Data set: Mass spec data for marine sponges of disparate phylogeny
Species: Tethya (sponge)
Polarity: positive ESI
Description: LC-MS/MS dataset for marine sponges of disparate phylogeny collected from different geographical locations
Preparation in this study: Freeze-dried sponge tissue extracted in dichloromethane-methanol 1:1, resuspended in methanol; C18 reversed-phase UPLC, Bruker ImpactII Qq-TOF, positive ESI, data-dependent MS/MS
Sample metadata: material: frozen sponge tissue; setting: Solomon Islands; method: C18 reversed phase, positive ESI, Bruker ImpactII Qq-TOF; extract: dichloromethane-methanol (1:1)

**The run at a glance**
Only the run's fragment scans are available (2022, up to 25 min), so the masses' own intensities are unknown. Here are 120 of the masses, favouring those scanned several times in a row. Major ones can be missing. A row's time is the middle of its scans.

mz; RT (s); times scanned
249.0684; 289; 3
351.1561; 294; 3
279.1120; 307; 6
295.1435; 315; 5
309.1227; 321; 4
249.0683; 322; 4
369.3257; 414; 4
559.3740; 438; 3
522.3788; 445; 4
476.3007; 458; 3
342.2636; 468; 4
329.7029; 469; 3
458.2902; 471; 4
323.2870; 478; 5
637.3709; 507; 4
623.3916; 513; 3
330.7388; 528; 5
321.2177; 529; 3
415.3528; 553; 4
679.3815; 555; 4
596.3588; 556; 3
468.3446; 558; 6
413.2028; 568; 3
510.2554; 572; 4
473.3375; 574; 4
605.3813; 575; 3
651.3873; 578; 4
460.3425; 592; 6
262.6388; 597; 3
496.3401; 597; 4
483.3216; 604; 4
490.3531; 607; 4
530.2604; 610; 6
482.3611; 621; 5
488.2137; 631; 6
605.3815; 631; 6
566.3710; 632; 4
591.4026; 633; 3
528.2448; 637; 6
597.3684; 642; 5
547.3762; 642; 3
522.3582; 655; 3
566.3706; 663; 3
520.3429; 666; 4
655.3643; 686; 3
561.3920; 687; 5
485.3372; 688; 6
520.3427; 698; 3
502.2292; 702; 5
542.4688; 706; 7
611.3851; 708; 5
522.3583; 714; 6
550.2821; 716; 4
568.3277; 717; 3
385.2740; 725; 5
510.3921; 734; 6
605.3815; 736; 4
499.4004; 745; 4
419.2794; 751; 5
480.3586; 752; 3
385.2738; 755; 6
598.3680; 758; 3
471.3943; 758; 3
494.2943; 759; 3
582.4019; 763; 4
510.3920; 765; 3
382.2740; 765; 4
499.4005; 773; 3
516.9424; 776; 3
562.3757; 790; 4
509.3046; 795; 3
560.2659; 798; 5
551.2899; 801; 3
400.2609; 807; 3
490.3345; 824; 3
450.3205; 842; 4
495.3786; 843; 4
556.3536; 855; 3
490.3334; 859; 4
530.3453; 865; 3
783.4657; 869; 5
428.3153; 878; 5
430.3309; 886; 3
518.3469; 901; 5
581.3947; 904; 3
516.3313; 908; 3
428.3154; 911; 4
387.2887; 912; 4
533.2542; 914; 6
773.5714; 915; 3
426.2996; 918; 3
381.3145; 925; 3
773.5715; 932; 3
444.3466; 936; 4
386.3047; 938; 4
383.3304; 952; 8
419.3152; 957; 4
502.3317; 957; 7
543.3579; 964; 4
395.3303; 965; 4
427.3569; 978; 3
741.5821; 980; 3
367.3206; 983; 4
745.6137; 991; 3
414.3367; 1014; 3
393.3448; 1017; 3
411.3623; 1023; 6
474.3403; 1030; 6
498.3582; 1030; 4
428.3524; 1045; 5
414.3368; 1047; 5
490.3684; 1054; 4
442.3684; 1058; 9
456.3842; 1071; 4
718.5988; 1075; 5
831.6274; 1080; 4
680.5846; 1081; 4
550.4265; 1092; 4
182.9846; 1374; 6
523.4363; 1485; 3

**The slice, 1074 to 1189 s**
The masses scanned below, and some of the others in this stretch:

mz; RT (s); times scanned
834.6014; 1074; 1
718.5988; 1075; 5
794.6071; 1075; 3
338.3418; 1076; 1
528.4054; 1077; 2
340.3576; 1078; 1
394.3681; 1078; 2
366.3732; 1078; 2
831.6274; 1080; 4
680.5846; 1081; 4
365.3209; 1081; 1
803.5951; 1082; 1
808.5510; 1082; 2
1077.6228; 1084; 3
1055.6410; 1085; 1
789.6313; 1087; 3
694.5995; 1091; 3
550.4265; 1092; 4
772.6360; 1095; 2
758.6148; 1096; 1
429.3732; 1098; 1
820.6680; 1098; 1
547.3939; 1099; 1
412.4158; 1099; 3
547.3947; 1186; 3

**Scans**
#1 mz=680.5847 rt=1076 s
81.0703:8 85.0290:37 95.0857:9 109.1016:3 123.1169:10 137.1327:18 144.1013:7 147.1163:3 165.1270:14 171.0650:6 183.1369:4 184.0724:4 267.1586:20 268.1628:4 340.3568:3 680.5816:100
Low-mass fragments fit 147.1163 C11H15+, 109.1016 C8H13+, 95.0857 C7H11+, 85.0290 C4H5O2+, 81.0703 C6H9+. Tentative formulas, best first: C41H78NO6+ 0.46.

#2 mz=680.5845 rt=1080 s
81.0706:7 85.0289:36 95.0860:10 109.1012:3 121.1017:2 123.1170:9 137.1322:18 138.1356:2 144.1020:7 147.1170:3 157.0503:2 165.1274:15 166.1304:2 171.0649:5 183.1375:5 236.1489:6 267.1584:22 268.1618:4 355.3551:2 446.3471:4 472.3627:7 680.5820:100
Low-mass fragments fit 147.1170 C11H15+, 109.1012 C8H13+, 95.0860 C7H11+, 85.0289 C4H5O2+, 81.0706 C6H9+. Tentative formulas, best first: C41H78NO6+ 0.41.

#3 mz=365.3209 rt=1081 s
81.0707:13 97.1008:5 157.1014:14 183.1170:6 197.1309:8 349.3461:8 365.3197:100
Tentative composition C27H41+. This scan alone may not settle the call.
Peak assignments: 365.3197 C27H41+ precursor | 197.1309 C15H17+ (C12H24 lost) | 183.1170 C14H15+ (C13H26 lost) | 157.1014 C12H13+ | 97.1008 C7H13+ | 81.0707 C6H9+

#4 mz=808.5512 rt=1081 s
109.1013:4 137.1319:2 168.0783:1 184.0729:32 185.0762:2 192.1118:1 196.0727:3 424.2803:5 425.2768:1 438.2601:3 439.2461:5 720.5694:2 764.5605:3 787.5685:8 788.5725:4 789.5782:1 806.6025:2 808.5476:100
Tentative composition C45H79NO9P+.
Peak assignments: 808.5476 C45H79NO9P+ precursor | 764.5605 C44H79NO7P+ (CO2 lost) | 720.5694 C43H79NO5P+ (C2O4 lost) | 424.2803 C20H43NO6P+ | 196.0727 C6H15NO4P+ | 184.0729 C5H15NO4P+ | 168.0783 C5H15NO3P+ | 109.1013 C8H13+

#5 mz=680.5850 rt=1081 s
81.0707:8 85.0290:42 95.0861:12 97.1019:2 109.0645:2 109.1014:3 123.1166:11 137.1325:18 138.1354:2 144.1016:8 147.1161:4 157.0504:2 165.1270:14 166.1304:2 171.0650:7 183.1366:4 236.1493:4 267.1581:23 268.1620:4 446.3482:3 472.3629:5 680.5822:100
Low-mass fragments fit 109.1014 C8H13+, 97.1019 C7H13+, 95.0861 C7H11+, 85.0290 C4H5O2+, 81.0707 C6H9+. Tentative formulas, best first: C41H78NO6+ 0.39.

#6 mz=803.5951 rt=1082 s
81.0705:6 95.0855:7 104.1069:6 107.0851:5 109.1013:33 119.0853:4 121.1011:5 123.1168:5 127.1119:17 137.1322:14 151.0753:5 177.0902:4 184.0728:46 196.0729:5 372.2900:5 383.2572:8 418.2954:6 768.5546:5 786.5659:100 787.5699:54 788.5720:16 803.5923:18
Mass differences fit NH3 to 786.5659. Low-mass fragments fit 109.1013 C8H13+, 104.1069 C5H14NO+, 95.0855 C7H11+, 81.0705 C6H9+.

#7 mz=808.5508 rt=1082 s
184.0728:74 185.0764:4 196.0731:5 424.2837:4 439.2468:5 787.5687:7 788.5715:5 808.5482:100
Tentative composition C45H79NO9P+.
Peak assignments: 808.5482 C45H79NO9P+ precursor | 196.0731 C6H15NO4P+ | 184.0728 C5H15NO4P+

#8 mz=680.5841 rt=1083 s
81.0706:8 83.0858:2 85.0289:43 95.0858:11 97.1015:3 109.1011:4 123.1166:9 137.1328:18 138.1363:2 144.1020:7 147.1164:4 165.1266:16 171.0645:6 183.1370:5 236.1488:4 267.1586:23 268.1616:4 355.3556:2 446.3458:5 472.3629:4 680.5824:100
Low-mass fragments fit 147.1164 C11H15+, 109.1011 C8H13+, 97.1015 C7H13+, 95.0858 C7H11+, 85.0289 C4H5O2+, 81.0706 C6H9+. Tentative formulas, best first: C41H78NO6+ 0.46.

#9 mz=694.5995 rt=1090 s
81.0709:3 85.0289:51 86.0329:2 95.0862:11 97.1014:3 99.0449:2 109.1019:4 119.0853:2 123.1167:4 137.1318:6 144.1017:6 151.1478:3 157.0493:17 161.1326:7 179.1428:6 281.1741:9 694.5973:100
Tentative composition C42H80NO6+.
Peak assignments: 694.5973 C42H80NO6+ precursor | 281.1741 C16H25O4+ | 179.1428 C12H19O+ | 161.1326 C12H17+ | 157.0493 C7H9O4+ | 151.1478 C11H19+ | 119.0853 C9H11+ | 109.1019 C8H13+ | 99.0449 C5H7O2+ | 97.1014 C7H13+ | 95.0862 C7H11+ | 85.0289 C4H5O2+ | 81.0709 C6H9+

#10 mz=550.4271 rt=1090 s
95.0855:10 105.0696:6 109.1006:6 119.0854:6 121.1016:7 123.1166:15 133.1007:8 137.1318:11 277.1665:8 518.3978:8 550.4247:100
Likely formula C36H55NO3 ([M+H]+, ion C36H56NO3+). This scan alone may not settle the call.
Peak assignments: 550.4247 C36H56NO3+ precursor | 518.3978 C35H52NO2+ (CH4O lost) | 119.0854 C9H11+ | 109.1006 C8H13+ | 105.0696 C8H9+ | 95.0855 C7H11+

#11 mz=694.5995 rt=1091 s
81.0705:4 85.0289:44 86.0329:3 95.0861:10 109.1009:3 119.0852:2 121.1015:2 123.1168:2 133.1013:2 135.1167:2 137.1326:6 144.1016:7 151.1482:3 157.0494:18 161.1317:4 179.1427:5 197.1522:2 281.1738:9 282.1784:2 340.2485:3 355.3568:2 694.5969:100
Tentative composition C42H80NO6+.
Peak assignments: 694.5969 C42H80NO6+ precursor | 340.2485 C19H34NO4+ | 281.1738 C16H25O4+ | 179.1427 C12H19O+ | 161.1317 C12H17+ | 157.0494 C7H9O4+ | 151.1482 C11H19+ | 119.0852 C9H11+ | 109.1009 C8H13+ | 95.0861 C7H11+ | 85.0289 C4H5O2+ | 81.0705 C6H9+

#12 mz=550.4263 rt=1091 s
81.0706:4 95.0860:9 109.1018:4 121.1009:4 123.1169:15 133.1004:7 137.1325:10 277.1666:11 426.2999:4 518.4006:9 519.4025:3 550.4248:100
Likely formula C36H55NO3 ([M+H]+, ion C36H56NO3+). This scan alone may not settle the call.
Peak assignments: 550.4248 C36H56NO3+ precursor | 518.4006 C35H52NO2+ (CH4O lost) | 426.2999 C27H40NO3+ (C9H16 lost) | 109.1018 C8H13+ | 95.0860 C7H11+ | 81.0706 C6H9+

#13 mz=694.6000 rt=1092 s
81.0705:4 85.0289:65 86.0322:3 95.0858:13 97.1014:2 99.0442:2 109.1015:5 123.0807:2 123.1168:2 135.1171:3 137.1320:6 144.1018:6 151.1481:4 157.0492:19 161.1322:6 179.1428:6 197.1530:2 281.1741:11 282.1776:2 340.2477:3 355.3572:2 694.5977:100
Tentative composition C42H80NO6+.
Peak assignments: 694.5977 C42H80NO6+ precursor | 281.1741 C16H25O4+ | 179.1428 C12H19O+ | 161.1322 C12H17+ | 157.0492 C7H9O4+ | 151.1481 C11H19+ | 109.1015 C8H13+ | 95.0858 C7H11+ | 85.0289 C4H5O2+ | 81.0705 C6H9+

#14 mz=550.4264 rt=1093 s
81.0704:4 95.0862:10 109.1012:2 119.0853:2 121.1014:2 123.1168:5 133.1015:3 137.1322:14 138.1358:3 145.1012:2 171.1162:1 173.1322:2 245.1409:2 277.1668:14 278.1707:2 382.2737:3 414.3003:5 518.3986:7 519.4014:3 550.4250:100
Likely formula C36H55NO3 ([M+H]+, ion C36H56NO3+).
Peak assignments: 550.4250 C36H56NO3+ precursor | 518.3986 C35H52NO2+ (CH4O lost) | 414.3003 C26H40NO3+ (C10H16 lost) | 382.2737 C25H36NO2+ (C11H20O lost) | 173.1322 C13H17+ | 171.1162 C13H15+ | 145.1012 C11H13+ | 119.0853 C9H11+ | 109.1012 C8H13+ | 95.0862 C7H11+ | 81.0704 C6H9+

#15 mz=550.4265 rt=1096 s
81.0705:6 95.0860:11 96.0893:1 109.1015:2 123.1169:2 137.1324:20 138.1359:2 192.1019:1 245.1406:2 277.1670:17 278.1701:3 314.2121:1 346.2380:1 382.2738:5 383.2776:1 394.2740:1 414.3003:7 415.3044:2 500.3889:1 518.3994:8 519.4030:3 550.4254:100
Likely formula C36H55NO3 ([M+H]+, ion C36H56NO3+).
Peak assignments: 550.4254 C36H56NO3+ precursor | 518.3994 C35H52NO2+ (CH4O lost) | 500.3889 C35H50NO+ | 414.3003 C26H40NO3+ (C10H16 lost) | 394.2740 C26H36NO2+ (C10H20O lost) | 382.2738 C25H36NO2+ (C11H20O lost) | 346.2380 C21H32NO3+ | 314.2121 C20H28NO2+ | 192.1019 C11H14NO2+ | 109.1015 C8H13+ | 95.0860 C7H11+ | 81.0705 C6H9+

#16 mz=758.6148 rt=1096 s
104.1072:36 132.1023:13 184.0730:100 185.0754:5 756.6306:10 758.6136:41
Likely formula C42H81N2O6P ([M+NH4]+, ion C42H85N3O6P+).
Peak assignments: 758.6136 C42H85N3O6P+ precursor | 184.0730 C5H15NO4P+ | 132.1023 C6H14NO2+ | 104.1072 C5H14NO+

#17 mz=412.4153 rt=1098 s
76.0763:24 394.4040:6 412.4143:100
Likely formula C26H53NO2 ([M+H]+, ion C26H54NO2+). Class: Fatty Acyls.
Peak assignments: 412.4143 C26H54NO2+ precursor | 394.4040 C26H52NO+ (H2O lost) | 76.0763 C3H10NO+
Structure candidates for C26H53NO2 [M+H]+, most likely first: 0.43 N-(3-hydroxypropyl)tricosanamide, CCCCCCCCCCCCCCCCCCCCCCC(=O)NCCCO | 0.19 N-(2-hydroxypropyl)tricosanamide, CCCCCCCCCCCCCCCCCCCCCCC(=O)NCC(C)O | 0.38 other

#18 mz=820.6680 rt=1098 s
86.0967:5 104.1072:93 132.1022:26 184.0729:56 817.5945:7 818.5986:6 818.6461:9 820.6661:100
Low-mass fragments fit 104.1072 C5H14NO+, 86.0967 C5H12N+.

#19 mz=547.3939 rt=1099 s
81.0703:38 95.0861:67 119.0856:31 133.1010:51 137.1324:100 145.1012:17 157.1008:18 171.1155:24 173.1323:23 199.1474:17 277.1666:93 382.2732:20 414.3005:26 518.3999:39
Low-mass fragments fit 173.1323 C13H17+, 157.1008 C12H13+, 145.1012 C11H13+, 119.0856 C9H11+, 95.0861 C7H11+, 81.0703 C6H9+. Tentative formulas, best first: C28H55N2O8+ 0.13.

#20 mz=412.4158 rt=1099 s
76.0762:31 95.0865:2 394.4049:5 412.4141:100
Likely formula C26H53NO2 ([M+H]+, ion C26H54NO2+). Class: Fatty Acyls.
Peak assignments: 412.4141 C26H54NO2+ precursor | 394.4049 C26H52NO+ (H2O lost) | 95.0865 C7H11+ | 76.0762 C3H10NO+
Structure candidates for C26H53NO2 [M+H]+, most likely first: 0.43 N-(3-hydroxypropyl)tricosanamide, CCCCCCCCCCCCCCCCCCCCCCC(=O)NCCCO | 0.19 N-(2-hydroxypropyl)tricosanamide, CCCCCCCCCCCCCCCCCCCCCCC(=O)NCC(C)O | 0.38 other

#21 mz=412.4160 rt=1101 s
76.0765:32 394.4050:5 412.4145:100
Likely formula C26H53NO2 ([M+H]+, ion C26H54NO2+). Class: Fatty Acyls.
Peak assignments: 412.4145 C26H54NO2+ precursor | 394.4050 C26H52NO+ (H2O lost) | 76.0765 C3H10NO+
Structure candidates for C26H53NO2 [M+H]+, most likely first: 0.43 N-(3-hydroxypropyl)tricosanamide, CCCCCCCCCCCCCCCCCCCCCCC(=O)NCCCO | 0.19 N-(2-hydroxypropyl)tricosanamide, CCCCCCCCCCCCCCCCCCCCCCC(=O)NCC(C)O | 0.38 other

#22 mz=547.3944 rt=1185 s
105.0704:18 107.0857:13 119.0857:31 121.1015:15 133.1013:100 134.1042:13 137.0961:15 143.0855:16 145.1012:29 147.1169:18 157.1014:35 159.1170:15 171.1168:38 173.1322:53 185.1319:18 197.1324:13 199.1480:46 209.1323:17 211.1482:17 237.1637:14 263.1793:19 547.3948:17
Tentative composition C40H51O+. Class: Prenol lipids.
Peak assignments: 547.3948 C40H51O+ precursor | 263.1793 C20H23+ | 237.1637 C18H21+ | 211.1482 C16H19+ | 209.1323 C16H17+ | 199.1480 C15H19+ | 197.1324 C15H17+ | 185.1319 C14H17+ | 173.1322 C13H17+ | 171.1168 C13H15+ | 159.1170 C12H15+ | 157.1014 C12H13+ | 147.1169 C11H15+ | 145.1012 C11H13+ | 143.0855 C11H11+ | 137.0961 C9H13O+ | 119.0857 C9H11+ | 107.0857 C8H11+ | 105.0704 C8H9+

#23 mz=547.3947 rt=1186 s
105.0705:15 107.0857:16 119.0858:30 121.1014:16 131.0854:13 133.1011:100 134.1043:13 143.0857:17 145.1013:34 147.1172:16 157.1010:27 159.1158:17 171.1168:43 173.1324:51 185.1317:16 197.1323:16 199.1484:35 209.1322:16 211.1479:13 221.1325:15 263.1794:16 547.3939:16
Tentative composition C40H51O+. Class: Prenol lipids.
Peak assignments: 547.3939 C40H51O+ precursor | 263.1794 C20H23+ | 221.1325 C17H17+ | 211.1479 C16H19+ | 209.1322 C16H17+ | 199.1484 C15H19+ | 197.1323 C15H17+ | 185.1317 C14H17+ | 173.1324 C13H17+ | 171.1168 C13H15+ | 159.1158 C12H15+ | 157.1010 C12H13+ | 147.1172 C11H15+ | 145.1013 C11H13+ | 143.0857 C11H11+ | 131.0854 C10H11+ | 119.0858 C9H11+ | 107.0857 C8H11+ | 105.0705 C8H9+

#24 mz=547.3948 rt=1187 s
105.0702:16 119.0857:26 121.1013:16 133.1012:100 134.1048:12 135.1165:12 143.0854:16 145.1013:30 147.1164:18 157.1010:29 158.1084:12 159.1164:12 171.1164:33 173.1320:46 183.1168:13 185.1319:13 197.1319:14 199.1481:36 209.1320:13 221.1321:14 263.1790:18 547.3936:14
Tentative composition C40H51O+.
Peak assignments: 547.3936 C40H51O+ precursor | 263.1790 C20H23+ | 221.1321 C17H17+ | 209.1320 C16H17+ | 199.1481 C15H19+ | 197.1319 C15H17+ | 185.1319 C14H17+ | 183.1168 C14H15+ | 173.1320 C13H17+ | 171.1164 C13H15+ | 159.1164 C12H15+ | 157.1010 C12H13+ | 147.1164 C11H15+ | 145.1013 C11H13+ | 143.0854 C11H11+ | 119.0857 C9H11+ | 105.0702 C8H9+

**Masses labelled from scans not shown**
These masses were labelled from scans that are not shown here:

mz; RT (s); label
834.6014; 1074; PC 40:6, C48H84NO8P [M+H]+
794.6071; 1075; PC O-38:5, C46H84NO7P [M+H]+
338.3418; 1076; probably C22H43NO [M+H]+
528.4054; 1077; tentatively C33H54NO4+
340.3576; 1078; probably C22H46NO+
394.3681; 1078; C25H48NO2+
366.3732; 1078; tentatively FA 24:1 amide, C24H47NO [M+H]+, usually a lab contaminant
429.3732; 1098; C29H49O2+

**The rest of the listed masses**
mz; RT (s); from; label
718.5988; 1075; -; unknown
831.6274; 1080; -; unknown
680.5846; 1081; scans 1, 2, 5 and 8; unknown
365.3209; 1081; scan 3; tentatively C27H41+
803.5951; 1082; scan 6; unknown
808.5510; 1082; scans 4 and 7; tentatively C45H79NO9P+
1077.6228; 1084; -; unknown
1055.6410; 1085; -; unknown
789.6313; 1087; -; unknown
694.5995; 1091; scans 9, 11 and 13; tentatively C42H80NO6+
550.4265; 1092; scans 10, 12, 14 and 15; probably C36H55NO3 [M+H]+
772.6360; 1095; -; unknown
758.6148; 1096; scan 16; probably C42H81N2O6P [M+NH4]+
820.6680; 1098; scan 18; unknown
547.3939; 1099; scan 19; unknown
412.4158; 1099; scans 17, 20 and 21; probably C26H53NO2 [M+H]+
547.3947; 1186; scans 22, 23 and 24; tentatively C40H51O+